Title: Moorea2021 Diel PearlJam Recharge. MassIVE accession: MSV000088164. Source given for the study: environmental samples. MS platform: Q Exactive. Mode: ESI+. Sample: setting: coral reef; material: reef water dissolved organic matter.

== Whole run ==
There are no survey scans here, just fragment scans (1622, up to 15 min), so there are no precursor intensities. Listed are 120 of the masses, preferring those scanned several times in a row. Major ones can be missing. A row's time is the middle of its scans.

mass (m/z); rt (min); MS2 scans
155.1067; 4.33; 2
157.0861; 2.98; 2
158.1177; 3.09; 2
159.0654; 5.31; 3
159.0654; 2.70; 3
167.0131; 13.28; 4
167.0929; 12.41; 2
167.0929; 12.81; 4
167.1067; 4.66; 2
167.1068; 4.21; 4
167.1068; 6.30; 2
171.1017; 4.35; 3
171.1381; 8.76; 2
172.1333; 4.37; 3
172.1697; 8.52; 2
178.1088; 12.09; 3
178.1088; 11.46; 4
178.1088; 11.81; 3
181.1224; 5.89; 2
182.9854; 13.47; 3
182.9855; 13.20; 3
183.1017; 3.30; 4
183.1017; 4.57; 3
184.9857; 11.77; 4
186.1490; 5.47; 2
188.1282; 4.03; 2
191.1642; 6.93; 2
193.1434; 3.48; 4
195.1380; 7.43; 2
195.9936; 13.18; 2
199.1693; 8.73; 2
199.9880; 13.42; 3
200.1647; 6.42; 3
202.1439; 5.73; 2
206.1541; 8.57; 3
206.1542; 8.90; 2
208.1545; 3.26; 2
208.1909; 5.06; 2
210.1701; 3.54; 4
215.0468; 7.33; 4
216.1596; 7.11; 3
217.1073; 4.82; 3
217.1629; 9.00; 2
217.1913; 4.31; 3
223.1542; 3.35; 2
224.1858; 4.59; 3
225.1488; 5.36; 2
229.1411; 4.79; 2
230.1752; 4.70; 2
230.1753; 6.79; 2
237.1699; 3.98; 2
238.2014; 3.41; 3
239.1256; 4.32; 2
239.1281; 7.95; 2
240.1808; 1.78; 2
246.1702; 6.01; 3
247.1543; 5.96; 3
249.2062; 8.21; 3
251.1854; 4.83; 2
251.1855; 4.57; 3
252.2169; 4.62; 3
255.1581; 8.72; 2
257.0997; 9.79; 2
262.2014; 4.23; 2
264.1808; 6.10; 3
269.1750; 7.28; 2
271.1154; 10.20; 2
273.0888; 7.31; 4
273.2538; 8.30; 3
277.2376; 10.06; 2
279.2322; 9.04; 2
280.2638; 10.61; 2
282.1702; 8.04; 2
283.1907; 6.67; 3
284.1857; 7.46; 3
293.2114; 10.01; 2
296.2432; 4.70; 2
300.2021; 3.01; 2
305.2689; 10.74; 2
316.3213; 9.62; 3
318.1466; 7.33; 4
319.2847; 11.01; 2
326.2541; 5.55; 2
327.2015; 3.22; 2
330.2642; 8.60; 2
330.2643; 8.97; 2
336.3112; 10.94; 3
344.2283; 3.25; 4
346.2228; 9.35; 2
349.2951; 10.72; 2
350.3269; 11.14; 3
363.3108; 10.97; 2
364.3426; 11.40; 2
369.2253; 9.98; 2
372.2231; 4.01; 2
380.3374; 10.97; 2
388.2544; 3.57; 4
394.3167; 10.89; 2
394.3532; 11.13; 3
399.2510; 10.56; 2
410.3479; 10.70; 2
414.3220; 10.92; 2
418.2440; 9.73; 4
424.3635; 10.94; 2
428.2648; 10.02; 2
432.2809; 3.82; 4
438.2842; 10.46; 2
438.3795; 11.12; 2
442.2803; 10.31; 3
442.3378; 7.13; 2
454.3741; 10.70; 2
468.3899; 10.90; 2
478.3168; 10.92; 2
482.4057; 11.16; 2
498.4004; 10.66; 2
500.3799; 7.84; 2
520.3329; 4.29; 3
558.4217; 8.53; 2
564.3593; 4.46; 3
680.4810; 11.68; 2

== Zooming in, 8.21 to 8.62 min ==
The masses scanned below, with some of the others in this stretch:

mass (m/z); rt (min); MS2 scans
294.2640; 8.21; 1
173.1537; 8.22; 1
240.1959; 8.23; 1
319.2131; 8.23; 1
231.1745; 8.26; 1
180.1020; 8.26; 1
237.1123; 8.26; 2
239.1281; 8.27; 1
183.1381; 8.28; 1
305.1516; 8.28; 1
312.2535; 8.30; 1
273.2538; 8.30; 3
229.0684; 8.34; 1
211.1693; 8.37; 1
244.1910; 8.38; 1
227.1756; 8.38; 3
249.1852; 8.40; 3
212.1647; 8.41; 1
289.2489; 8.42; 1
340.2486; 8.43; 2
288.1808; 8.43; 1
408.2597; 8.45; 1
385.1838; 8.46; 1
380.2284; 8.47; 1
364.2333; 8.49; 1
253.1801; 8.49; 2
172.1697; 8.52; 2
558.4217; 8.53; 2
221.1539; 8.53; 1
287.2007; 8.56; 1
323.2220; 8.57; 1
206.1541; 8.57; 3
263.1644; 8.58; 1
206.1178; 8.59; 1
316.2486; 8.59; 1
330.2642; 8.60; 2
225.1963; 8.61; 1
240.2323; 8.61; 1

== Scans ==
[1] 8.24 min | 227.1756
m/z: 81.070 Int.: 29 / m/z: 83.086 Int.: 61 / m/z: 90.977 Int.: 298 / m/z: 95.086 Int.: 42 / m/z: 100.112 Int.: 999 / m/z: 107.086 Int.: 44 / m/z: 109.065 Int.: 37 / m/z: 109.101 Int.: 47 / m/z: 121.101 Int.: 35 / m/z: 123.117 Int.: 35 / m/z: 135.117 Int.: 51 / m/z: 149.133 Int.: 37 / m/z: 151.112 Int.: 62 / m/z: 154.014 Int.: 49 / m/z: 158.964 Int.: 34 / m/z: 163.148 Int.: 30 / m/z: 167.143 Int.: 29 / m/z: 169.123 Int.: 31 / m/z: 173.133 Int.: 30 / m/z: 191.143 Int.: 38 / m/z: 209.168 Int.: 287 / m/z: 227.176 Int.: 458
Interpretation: Likely formula C12H22N2O2 ([M+H]+, ion C12H23N2O2+). Estimated probability 0.84.
Fragment ions: 83.086 C6H11+; 95.086 C7H11+; 100.112 C6H14N+; 107.086 C8H11+; 109.101 C8H13+; 135.117 C10H15+ (C2H8N2O2 lost); 151.112 C10H15O+ (C2H8N2O lost); 227.176 C12H23N2O2+ precursor

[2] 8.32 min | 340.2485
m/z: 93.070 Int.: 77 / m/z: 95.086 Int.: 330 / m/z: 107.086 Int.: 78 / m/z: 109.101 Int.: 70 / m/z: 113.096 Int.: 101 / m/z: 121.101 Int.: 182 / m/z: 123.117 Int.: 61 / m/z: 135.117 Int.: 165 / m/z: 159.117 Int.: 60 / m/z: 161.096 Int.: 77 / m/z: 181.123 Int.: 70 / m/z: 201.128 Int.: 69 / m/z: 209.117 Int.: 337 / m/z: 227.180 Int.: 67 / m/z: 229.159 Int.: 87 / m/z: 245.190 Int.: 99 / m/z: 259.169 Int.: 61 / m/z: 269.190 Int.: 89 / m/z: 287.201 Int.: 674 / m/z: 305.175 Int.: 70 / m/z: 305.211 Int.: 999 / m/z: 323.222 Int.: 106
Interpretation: Likely formula C19H30O4 ([M+NH4]+, ion C19H34NO4+). Estimated probability 0.98.
Fragment ions: 93.070 C7H9+; 95.086 C7H11+; 107.086 C8H11+; 109.101 C8H13+; 113.096 C7H13O+; 121.101 C9H13+; 123.117 C9H15+; 135.117 C10H15+; 159.117 C12H15+; 161.096 C11H13O+; 181.123 C11H17O2+; 209.117 C12H17O3+; 227.180 C17H23+; 229.159 C16H21O+; 245.190 C17H25O+; 259.169 C17H23O2+; 269.190 C19H25O+; 287.201 C19H27O2+ (2 H2O + NH3 lost); 305.211 C19H29O3+ (H2O + NH3 lost); 323.222 C19H31O4+ (NH3 lost)

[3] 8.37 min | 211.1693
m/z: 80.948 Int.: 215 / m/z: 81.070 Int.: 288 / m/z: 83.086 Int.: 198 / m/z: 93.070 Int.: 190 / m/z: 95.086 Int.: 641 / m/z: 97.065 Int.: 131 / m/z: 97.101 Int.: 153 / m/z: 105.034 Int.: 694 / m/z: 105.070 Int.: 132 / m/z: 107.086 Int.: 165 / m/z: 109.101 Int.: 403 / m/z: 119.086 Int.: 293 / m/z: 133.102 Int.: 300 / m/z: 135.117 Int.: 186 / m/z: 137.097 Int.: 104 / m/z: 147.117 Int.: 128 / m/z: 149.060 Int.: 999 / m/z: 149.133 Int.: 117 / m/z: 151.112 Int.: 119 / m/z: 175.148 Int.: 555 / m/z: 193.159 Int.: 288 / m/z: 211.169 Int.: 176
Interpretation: Ion formula C13H23O2+; adduct and structure open. Estimated probability 0.99.
Fragment ions: 81.070 C6H9+; 83.086 C6H11+; 93.070 C7H9+; 95.086 C7H11+; 97.065 C6H9O+; 97.101 C7H13+; 105.070 C8H9+; 107.086 C8H11+; 109.101 C8H13+; 133.102 C10H13+; 135.117 C10H15+ (C3H8O2 lost); 137.097 C9H13O+ (C4H10O lost); 147.117 C11H15+; 149.133 C11H17+ (C2H6O2 lost); 151.112 C10H15O+ (C3H8O lost); 175.148 C13H19+ (2 H2O lost); 193.159 C13H21O+ (H2O lost); 211.169 C13H23O2+ precursor

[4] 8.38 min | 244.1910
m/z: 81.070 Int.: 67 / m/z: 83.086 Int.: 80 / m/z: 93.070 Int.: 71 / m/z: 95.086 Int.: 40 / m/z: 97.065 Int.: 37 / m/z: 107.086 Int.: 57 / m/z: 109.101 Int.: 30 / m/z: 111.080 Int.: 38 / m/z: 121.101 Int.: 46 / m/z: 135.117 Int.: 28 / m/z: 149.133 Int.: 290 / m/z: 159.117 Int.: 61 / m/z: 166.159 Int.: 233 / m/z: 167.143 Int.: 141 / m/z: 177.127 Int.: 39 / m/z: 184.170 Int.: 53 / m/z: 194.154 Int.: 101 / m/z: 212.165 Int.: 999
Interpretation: Ion formula C13H26NO3+; adduct and structure open. Estimated probability 1.00. Class: Fatty Acyls.
Fragment ions: 81.070 C6H9+; 83.086 C6H11+; 93.070 C7H9+; 107.086 C8H11+; 121.101 C9H13+; 149.133 C11H17+; 159.117 C12H15+; 166.159 C11H20N+ (C2H6O3 lost); 167.143 C11H19O+ (C2H7NO2 lost); 184.170 C11H22NO+ (C2H4O2 lost); 194.154 C12H20NO+; 212.165 C12H22NO2+ (CH4O lost)

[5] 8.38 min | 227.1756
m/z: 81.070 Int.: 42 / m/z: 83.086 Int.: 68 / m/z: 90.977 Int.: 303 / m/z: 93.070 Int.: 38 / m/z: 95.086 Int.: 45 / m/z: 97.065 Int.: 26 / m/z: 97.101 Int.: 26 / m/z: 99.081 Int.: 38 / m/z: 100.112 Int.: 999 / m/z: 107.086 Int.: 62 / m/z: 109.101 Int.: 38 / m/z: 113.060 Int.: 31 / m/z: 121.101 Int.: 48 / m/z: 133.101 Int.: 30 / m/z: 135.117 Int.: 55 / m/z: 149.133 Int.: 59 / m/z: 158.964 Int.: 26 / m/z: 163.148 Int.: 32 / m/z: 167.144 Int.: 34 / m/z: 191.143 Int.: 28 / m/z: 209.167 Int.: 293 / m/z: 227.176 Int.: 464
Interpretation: Tentatively 1,8-diazacyclotetradecane-2,7-dione, O=C1CCCCC(=O)NCCCCCCN1 (C12H22N2O2, [M+H]+). Estimated probability 0.61.
Structure candidates for C12H22N2O2 [M+H]+, most likely first: 1,8-diazacyclotetradecane-2,7-dione, O=C1CCCCC(=O)NCCCCCCN1 0.61; none of these 0.39
Fragment ions: 81.070 C6H9+; 83.086 C6H11+; 95.086 C7H11+; 100.112 C6H14N+; 107.086 C8H11+; 121.101 C9H13+; 135.117 C10H15+ (C2H8N2O2 lost); 149.133 C11H17+ (CH6N2O2 lost); 227.176 C12H23N2O2+ precursor

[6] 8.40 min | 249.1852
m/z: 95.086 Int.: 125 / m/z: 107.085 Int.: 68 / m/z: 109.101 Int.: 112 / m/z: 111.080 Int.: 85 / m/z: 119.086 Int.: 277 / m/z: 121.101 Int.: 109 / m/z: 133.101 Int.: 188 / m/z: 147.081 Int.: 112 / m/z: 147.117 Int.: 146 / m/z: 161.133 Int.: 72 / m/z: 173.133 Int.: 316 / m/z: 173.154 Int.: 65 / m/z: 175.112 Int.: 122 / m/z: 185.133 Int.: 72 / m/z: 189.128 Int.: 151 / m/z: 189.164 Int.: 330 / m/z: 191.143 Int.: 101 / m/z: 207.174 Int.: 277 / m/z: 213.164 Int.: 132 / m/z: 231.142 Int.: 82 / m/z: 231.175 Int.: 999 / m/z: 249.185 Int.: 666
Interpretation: Ion formula C16H25O2+; adduct and structure open. Estimated probability 1.00. Class: Prenol lipids.
Fragment ions: 95.086 C7H11+; 107.085 C8H11+; 109.101 C8H13+; 111.080 C7H11O+; 119.086 C9H11+; 121.101 C9H13+; 133.101 C10H13+; 147.081 C10H11O+; 147.117 C11H15+; 161.133 C12H17+ (C4H8O2 lost); 173.133 C13H17+ (C3H8O2 lost); 173.154 C10H21O2+ (C6H4 lost); 175.112 C12H15O+ (C4H10O lost); 185.133 C14H17+; 189.128 C13H17O+ (C3H8O lost); 189.164 C14H21+ (C2H4O2 lost); 191.143 C13H19O+ (C3H6O lost); 207.174 C14H23O+ (C2H2O lost); 213.164 C16H21+ (2 H2O lost); 231.175 C16H23O+ (H2O lost); 249.185 C16H25O2+ precursor

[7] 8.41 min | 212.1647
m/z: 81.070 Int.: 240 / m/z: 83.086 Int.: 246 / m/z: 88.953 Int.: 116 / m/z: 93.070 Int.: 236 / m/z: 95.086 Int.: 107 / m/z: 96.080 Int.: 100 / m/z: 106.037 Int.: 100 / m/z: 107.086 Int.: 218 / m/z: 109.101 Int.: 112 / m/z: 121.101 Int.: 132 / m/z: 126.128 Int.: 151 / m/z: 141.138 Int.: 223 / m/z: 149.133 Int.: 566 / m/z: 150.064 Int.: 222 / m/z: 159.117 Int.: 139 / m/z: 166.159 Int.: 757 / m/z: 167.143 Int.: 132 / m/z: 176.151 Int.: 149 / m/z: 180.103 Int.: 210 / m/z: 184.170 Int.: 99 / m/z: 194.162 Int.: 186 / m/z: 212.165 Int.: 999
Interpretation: Ion formula C12H22NO2+; adduct and structure open. Estimated probability 1.00.
Structure candidates, most likely first: azacyclotridecane-2,13-dione, O=C1CCCCCCCCCCC(=O)N1 as [M+H]+ 0.07; 12-amino-12-oxododecanoic acid, NC(=O)CCCCCCCCCCC(=O)O as [M+H-H2O]+ (in silico) 0.05; none of these 0.88
Fragment ions: 81.070 C6H9+; 83.086 C6H11+; 93.070 C7H9+; 95.086 C7H11+; 96.080 C6H10N+; 107.086 C8H11+; 109.101 C8H13+; 121.101 C9H13+ (C3H9NO2 lost); 126.128 C8H16N+ (C4H6O2 lost); 149.133 C11H17+ (CH5NO2 lost); 159.117 C12H15+ (2 H2O + NH3 lost); 166.159 C11H20N+ (CH2O2 lost); 167.143 C11H19O+ (CH3NO lost); 184.170 C11H22NO+ (CO lost); 212.165 C12H22NO2+ precursor

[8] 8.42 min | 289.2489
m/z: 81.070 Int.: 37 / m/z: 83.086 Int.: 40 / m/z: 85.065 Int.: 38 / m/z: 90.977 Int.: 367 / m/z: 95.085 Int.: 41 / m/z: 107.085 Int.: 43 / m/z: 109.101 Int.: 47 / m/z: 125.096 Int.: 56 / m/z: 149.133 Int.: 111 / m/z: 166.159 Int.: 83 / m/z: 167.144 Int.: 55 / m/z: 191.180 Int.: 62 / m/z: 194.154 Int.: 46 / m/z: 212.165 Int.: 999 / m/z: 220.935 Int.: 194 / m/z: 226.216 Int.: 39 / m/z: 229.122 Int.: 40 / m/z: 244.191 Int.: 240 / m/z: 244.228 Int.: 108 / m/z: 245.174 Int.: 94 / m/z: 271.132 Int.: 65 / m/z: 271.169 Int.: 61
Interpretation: Tentative composition C15H33N2O3+. Estimated probability 0.76.
Fragment ions: 95.085 C7H11+; 107.085 C8H11+; 109.101 C8H13+; 125.096 C8H13O+; 149.133 C11H17+; 191.180 C14H23+; 194.154 C12H20NO+; 212.165 C12H22NO2+; 244.191 C13H26NO3+ (C2H7N lost); 244.228 C14H30NO2+ (CH3NO lost)

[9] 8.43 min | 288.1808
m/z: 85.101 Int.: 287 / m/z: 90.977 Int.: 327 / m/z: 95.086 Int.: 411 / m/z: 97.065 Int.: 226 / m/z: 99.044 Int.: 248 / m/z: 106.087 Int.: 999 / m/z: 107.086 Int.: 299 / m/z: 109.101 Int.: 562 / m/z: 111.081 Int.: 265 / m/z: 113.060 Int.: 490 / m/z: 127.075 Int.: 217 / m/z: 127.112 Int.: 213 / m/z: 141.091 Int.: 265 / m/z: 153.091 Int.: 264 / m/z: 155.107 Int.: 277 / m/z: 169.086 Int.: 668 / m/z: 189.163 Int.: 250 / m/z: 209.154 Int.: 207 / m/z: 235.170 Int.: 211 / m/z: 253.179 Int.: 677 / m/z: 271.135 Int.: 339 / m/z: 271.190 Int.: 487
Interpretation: Likely formula C14H25NO5 ([M+H]+, ion C14H26NO5+). Estimated probability 0.75.
Fragment ions: 85.101 C6H13+; 95.086 C7H11+; 97.065 C6H9O+; 99.044 C5H7O2+; 106.087 C4H12NO2+; 107.086 C8H11+; 109.101 C8H13+; 111.081 C7H11O+; 113.060 C6H9O2+; 127.075 C7H11O2+; 127.112 C8H15O+; 141.091 C8H13O2+; 153.091 C9H13O2+; 155.107 C9H15O2+; 169.086 C9H13O3+; 209.154 C13H21O2+ (CH5NO3 lost)

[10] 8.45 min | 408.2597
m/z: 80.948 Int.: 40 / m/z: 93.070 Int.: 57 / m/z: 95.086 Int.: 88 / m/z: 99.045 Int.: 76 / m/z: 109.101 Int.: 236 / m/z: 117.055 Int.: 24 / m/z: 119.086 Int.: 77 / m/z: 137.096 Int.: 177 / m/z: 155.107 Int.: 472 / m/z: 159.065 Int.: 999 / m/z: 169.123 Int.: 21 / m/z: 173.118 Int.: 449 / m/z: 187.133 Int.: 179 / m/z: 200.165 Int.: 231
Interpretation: The ion is best explained as C19H38NO8+.
Fragment ions: 93.070 C7H9+; 95.086 C7H11+; 99.045 C5H7O2+; 109.101 C8H13+; 119.086 C9H11+; 137.096 C9H13O+; 155.107 C9H15O2+; 159.065 C7H11O4+; 173.118 C9H17O3+; 187.133 C10H19O3+; 200.165 C11H22NO2+

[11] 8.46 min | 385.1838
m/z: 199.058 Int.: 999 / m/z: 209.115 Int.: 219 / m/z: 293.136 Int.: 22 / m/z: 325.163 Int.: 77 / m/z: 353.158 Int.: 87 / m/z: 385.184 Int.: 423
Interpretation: Tentative composition C17H30NaO8+. Estimated probability 0.73.
Fragment ions: 199.058 C7H12NaO5+; 209.115 C10H18NaO3+; 325.163 C15H26NaO6+ (C2H4O2 lost); 353.158 C16H26NaO7+ (CH4O lost); 385.184 C17H30NaO8+ precursor

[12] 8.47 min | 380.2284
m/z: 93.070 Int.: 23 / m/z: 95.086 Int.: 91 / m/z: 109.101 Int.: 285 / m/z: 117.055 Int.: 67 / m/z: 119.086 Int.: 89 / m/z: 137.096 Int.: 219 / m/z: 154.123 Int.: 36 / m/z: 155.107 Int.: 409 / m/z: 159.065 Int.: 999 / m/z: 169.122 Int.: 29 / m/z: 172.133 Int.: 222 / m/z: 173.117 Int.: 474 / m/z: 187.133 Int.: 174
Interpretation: Tentative composition C17H34NO8+. Estimated probability 0.64.
Fragment ions: 95.086 C7H11+; 109.101 C8H13+; 117.055 C5H9O3+; 119.086 C9H11+; 137.096 C9H13O+; 155.107 C9H15O2+; 159.065 C7H11O4+; 172.133 C9H18NO2+; 173.117 C9H17O3+; 187.133 C10H19O3+

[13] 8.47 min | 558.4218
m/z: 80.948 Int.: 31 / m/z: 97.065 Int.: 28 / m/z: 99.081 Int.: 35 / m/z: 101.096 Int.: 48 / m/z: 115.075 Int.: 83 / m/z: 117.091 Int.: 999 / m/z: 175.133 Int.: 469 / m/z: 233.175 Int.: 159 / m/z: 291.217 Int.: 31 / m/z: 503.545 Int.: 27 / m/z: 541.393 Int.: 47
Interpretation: Tentatively PPG (9), CC(O)COC(C)COC(C)COC(C)COC(C)COC(C)COC(C)COC(C)COC(C)CO (C27H56O10, [M+NH4]+). Estimated probability 0.67.
Structure candidates for C27H56O10 [M+NH4]+, most likely first: PPG (9), CC(O)COC(C)COC(C)COC(C)COC(C)COC(C)COC(C)COC(C)COC(C)CO 0.67; none of these 0.33
Fragment ions: 101.096 C6H13O+; 115.075 C6H11O2+; 117.091 C6H13O2+; 175.133 C9H19O3+; 233.175 C12H25O4+

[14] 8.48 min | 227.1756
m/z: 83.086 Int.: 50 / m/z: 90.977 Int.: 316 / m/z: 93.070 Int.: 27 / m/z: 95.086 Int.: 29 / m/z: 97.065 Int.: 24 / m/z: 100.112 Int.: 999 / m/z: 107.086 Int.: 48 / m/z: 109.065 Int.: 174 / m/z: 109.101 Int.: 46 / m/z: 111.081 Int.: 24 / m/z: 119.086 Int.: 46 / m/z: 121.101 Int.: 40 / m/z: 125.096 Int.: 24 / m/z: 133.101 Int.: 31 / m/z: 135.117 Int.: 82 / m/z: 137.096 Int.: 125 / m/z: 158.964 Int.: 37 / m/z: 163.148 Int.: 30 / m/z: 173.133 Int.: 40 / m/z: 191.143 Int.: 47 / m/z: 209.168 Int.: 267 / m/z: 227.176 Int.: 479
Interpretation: Tentatively 1,8-diazacyclotetradecane-2,7-dione, O=C1CCCCC(=O)NCCCCCCN1 (C12H22N2O2, [M+H]+). Estimated probability 0.60.
Structure candidates for C12H22N2O2 [M+H]+, most likely first: 1,8-diazacyclotetradecane-2,7-dione, O=C1CCCCC(=O)NCCCCCCN1 0.60; none of these 0.40
Fragment ions: 83.086 C6H11+; 100.112 C6H14N+; 107.086 C8H11+; 109.065 C7H9O+; 109.101 C8H13+; 119.086 C9H11+; 135.117 C10H15+ (C2H8N2O2 lost); 137.096 C9H13O+ (C3H10N2O lost); 227.176 C12H23N2O2+ precursor

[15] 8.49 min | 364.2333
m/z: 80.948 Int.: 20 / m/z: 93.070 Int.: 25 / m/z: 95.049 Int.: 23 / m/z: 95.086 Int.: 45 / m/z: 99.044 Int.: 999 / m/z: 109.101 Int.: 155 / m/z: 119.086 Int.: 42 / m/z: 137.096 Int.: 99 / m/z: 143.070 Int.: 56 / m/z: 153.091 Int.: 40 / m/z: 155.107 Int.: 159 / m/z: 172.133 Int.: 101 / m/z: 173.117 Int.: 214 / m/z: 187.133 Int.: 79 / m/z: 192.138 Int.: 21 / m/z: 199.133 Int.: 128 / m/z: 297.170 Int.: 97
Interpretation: Tentative composition C17H34NO7+. Estimated probability 0.83.
Fragment ions: 95.086 C7H11+; 99.044 C5H7O2+; 109.101 C8H13+; 119.086 C9H11+; 137.096 C9H13O+; 143.070 C7H11O3+; 153.091 C9H13O2+; 155.107 C9H15O2+; 172.133 C9H18NO2+; 173.117 C9H17O3+; 187.133 C10H19O3+; 199.133 C11H19O3+; 297.170 C16H25O5+

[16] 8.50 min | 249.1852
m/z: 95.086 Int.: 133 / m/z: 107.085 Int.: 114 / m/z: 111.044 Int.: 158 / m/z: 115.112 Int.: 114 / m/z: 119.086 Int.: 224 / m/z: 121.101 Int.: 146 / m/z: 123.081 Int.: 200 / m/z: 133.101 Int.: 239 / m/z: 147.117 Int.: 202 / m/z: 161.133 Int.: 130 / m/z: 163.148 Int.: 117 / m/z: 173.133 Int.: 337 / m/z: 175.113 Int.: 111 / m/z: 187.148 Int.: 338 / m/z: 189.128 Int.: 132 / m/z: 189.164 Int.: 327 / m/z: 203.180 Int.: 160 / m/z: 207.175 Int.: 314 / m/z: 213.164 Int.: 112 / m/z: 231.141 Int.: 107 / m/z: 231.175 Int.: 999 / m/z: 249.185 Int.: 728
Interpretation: Ion formula C16H25O2+; adduct and structure open. Estimated probability 1.00. Class: Prenol lipids.
Fragment ions: 95.086 C7H11+; 107.085 C8H11+; 111.044 C6H7O2+; 115.112 C7H15O+; 119.086 C9H11+; 121.101 C9H13+; 123.081 C8H11O+; 133.101 C10H13+; 147.117 C11H15+; 161.133 C12H17+ (C4H8O2 lost); 163.148 C12H19+ (C4H6O2 lost); 173.133 C13H17+ (C3H8O2 lost); 175.113 C12H15O+ (C4H10O lost); 187.148 C14H19+ (C2H6O2 lost); 189.128 C13H17O+ (C3H8O lost); 189.164 C14H21+ (C2H4O2 lost); 203.180 C15H23+ (CH2O2 lost); 207.175 C14H23O+ (C2H2O lost); 213.164 C16H21+ (2 H2O lost); 231.175 C16H23O+ (H2O lost); 249.185 C16H25O2+ precursor

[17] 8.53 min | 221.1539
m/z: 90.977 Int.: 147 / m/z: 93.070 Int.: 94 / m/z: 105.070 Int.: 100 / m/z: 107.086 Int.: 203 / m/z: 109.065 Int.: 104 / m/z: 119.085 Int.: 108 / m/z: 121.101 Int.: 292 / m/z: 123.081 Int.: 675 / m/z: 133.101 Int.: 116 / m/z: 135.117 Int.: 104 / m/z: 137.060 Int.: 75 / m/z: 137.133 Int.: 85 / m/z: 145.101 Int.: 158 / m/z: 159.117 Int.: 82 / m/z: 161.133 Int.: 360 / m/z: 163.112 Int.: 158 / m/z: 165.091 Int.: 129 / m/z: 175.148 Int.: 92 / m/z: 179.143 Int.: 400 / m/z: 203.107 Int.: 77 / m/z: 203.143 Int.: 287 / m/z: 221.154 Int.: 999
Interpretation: Ion formula C14H21O2+; adduct and structure open. Estimated probability 1.00.
Fragment ions: 93.070 C7H9+; 105.070 C8H9+; 107.086 C8H11+; 109.065 C7H9O+; 119.085 C9H11+; 121.101 C9H13+; 123.081 C8H11O+ (C6H10O lost); 133.101 C10H13+ (C4H8O2 lost); 135.117 C10H15+ (C4H6O2 lost); 137.060 C8H9O2+ (C6H12 lost); 137.133 C10H17+ (C4H4O2 lost); 145.101 C11H13+ (C3H8O2 lost); 159.117 C12H15+ (C2H6O2 lost); 161.133 C12H17+ (C2H4O2 lost); 163.112 C11H15O+ (C3H6O lost); 165.091 C10H13O2+ (C4H8 lost); 175.148 C13H19+ (CH2O2 lost); 179.143 C12H19O+ (C2H2O lost); 203.143 C14H19O+ (H2O lost); 221.154 C14H21O2+ precursor

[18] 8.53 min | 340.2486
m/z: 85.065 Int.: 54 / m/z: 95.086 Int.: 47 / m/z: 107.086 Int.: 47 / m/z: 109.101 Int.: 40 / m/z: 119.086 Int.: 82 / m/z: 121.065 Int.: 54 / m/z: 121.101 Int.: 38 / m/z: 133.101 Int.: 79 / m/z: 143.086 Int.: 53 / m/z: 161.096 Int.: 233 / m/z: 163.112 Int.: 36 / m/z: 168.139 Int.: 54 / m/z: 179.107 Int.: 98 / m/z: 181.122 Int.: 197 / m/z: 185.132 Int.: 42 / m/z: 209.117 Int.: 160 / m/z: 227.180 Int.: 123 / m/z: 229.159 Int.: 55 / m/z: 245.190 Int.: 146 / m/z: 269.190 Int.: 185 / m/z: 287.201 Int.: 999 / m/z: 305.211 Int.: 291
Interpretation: Ion formula C19H34NO4+; adduct and structure open. Estimated probability 1.00.
Fragment ions: 85.065 C5H9O+; 95.086 C7H11+; 107.086 C8H11+; 119.086 C9H11+; 121.065 C8H9O+; 133.101 C10H13+; 143.086 C11H11+; 161.096 C11H13O+; 168.139 C10H18NO+; 179.107 C11H15O2+; 181.122 C11H17O2+; 185.132 C14H17+; 209.117 C12H17O3+; 227.180 C17H23+; 229.159 C16H21O+; 245.190 C17H25O+; 269.190 C19H25O+; 287.201 C19H27O2+ (2 H2O + NH3 lost); 305.211 C19H29O3+ (H2O + NH3 lost)

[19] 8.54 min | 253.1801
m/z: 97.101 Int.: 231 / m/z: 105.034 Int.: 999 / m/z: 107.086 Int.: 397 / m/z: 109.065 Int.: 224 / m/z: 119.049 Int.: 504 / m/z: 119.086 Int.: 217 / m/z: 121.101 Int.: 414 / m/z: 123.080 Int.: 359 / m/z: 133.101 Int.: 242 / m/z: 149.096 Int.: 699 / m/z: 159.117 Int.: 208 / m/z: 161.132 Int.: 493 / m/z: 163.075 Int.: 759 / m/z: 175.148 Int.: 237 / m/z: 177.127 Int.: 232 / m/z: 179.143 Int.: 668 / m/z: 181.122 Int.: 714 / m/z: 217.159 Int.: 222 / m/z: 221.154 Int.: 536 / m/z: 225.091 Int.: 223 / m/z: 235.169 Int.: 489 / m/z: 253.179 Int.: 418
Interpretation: Ion formula C15H25O3+; adduct and structure open. Estimated probability 1.00.
Fragment ions: 97.101 C7H13+; 105.034 C7H5O+; 107.086 C8H11+; 109.065 C7H9O+; 119.049 C8H7O+; 119.086 C9H11+; 121.101 C9H13+; 123.080 C8H11O+; 133.101 C10H13+; 149.096 C10H13O+; 159.117 C12H15+; 161.132 C12H17+ (C3H8O3 lost); 175.148 C13H19+ (C2H6O3 lost); 177.127 C12H17O+ (C3H8O2 lost); 179.143 C12H19O+ (C3H6O2 lost); 181.122 C11H17O2+ (C4H8O lost); 217.159 C15H21O+ (2 H2O lost); 221.154 C14H21O2+ (CH4O lost); 235.169 C15H23O2+ (H2O lost); 253.179 C15H25O3+ precursor

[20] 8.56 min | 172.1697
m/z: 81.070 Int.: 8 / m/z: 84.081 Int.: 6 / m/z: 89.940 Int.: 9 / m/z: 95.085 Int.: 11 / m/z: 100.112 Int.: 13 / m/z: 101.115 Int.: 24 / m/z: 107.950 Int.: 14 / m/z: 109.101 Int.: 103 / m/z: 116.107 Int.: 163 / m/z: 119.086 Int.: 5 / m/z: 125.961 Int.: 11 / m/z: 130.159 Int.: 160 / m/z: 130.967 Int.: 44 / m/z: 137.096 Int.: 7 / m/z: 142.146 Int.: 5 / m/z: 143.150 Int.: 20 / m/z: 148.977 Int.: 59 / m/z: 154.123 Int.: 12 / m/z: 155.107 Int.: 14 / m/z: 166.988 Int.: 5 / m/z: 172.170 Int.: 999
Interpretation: Likely formula C10H21NO ([M+H]+, ion C10H22NO+). Estimated probability 0.96.
Structure candidates for C10H21NO [M+H]+, most likely first: N,N-Dibutylacetamide, CCCCN(CCCC)C(C)=O 0.12; none of these 0.88
Fragment ions: 81.070 C6H9+; 95.085 C7H11+; 100.112 C6H14N+ (C4H8O lost); 109.101 C8H13+; 116.107 C6H14NO+ (C4H8 lost); 130.159 C8H20N+ (C2H2O lost); 172.170 C10H22NO+ precursor

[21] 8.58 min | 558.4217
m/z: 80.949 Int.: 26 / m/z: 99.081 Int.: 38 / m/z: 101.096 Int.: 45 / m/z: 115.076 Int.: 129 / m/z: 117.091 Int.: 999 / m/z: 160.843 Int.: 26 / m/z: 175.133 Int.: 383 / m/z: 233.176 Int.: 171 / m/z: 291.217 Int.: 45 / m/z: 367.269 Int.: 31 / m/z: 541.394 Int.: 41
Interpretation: Tentatively PPG (9), CC(O)COC(C)COC(C)COC(C)COC(C)COC(C)COC(C)COC(C)COC(C)CO (C27H56O10, [M+NH4]+). Estimated probability 0.67. Class: Organooxygen compounds.
Structure candidates for C27H56O10 [M+NH4]+, most likely first: PPG (9), CC(O)COC(C)COC(C)COC(C)COC(C)COC(C)COC(C)COC(C)COC(C)CO 0.67; none of these 0.33
Fragment ions: 101.096 C6H13O+; 115.076 C6H11O2+; 117.091 C6H13O2+; 175.133 C9H19O3+; 233.176 C12H25O4+; 291.217 C15H31O5+; 541.394 C27H57O10+ (NH3 lost)

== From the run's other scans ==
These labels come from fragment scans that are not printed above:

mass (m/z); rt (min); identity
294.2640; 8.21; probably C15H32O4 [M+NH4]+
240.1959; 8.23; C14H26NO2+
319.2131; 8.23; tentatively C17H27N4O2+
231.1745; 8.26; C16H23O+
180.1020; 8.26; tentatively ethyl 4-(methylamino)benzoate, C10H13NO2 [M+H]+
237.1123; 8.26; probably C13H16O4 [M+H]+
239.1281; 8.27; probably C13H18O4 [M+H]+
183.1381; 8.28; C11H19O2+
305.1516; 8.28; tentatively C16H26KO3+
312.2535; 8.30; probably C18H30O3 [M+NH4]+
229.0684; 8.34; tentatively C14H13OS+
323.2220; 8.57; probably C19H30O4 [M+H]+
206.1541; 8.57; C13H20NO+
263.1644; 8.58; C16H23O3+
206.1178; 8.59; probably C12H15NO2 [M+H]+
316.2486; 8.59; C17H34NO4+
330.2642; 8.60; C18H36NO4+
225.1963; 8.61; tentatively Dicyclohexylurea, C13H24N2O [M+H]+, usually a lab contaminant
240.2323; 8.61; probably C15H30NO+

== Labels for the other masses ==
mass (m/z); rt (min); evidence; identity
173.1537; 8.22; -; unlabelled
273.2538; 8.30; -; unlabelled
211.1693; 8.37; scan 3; C13H23O2+
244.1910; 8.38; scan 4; C13H26NO3+
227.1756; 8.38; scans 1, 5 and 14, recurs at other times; tentatively 1,8-diazacyclotetradecane-2,7-dione, C12H22N2O2 [M+H]+, usually a lab contaminant (perhaps background, or a peak's tail)
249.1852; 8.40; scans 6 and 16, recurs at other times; C16H25O2+ (perhaps background, or a peak's tail)
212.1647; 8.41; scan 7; C12H22NO2+
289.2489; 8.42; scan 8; tentatively C15H33N2O3+
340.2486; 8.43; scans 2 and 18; probably C19H30O4 [M+NH4]+
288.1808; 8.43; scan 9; probably C14H25NO5 [M+H]+
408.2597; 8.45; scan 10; C19H38NO8+
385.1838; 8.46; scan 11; tentatively C17H30NaO8+
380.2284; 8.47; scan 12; tentatively C17H34NO8+
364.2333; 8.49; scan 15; tentatively C17H34NO7+
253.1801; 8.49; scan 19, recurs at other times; C15H25O3+ (perhaps background, or a peak's tail)
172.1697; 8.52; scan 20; probably C10H21NO [M+H]+
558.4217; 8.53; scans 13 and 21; tentatively PPG (9), C27H56O10 [M+NH4]+, usually a lab contaminant
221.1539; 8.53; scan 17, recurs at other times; C14H21O2+ (perhaps background, or a peak's tail)
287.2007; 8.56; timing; probably [M+H-2H2O]+ of the molecule that gives 323.2220 (C19H30O4)

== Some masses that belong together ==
- At 8.57 min, 2 masses probably come from one molecule, C19H30O4: 323.2220 [M+H]+ and 287.2007 [M+H-2H2O]+.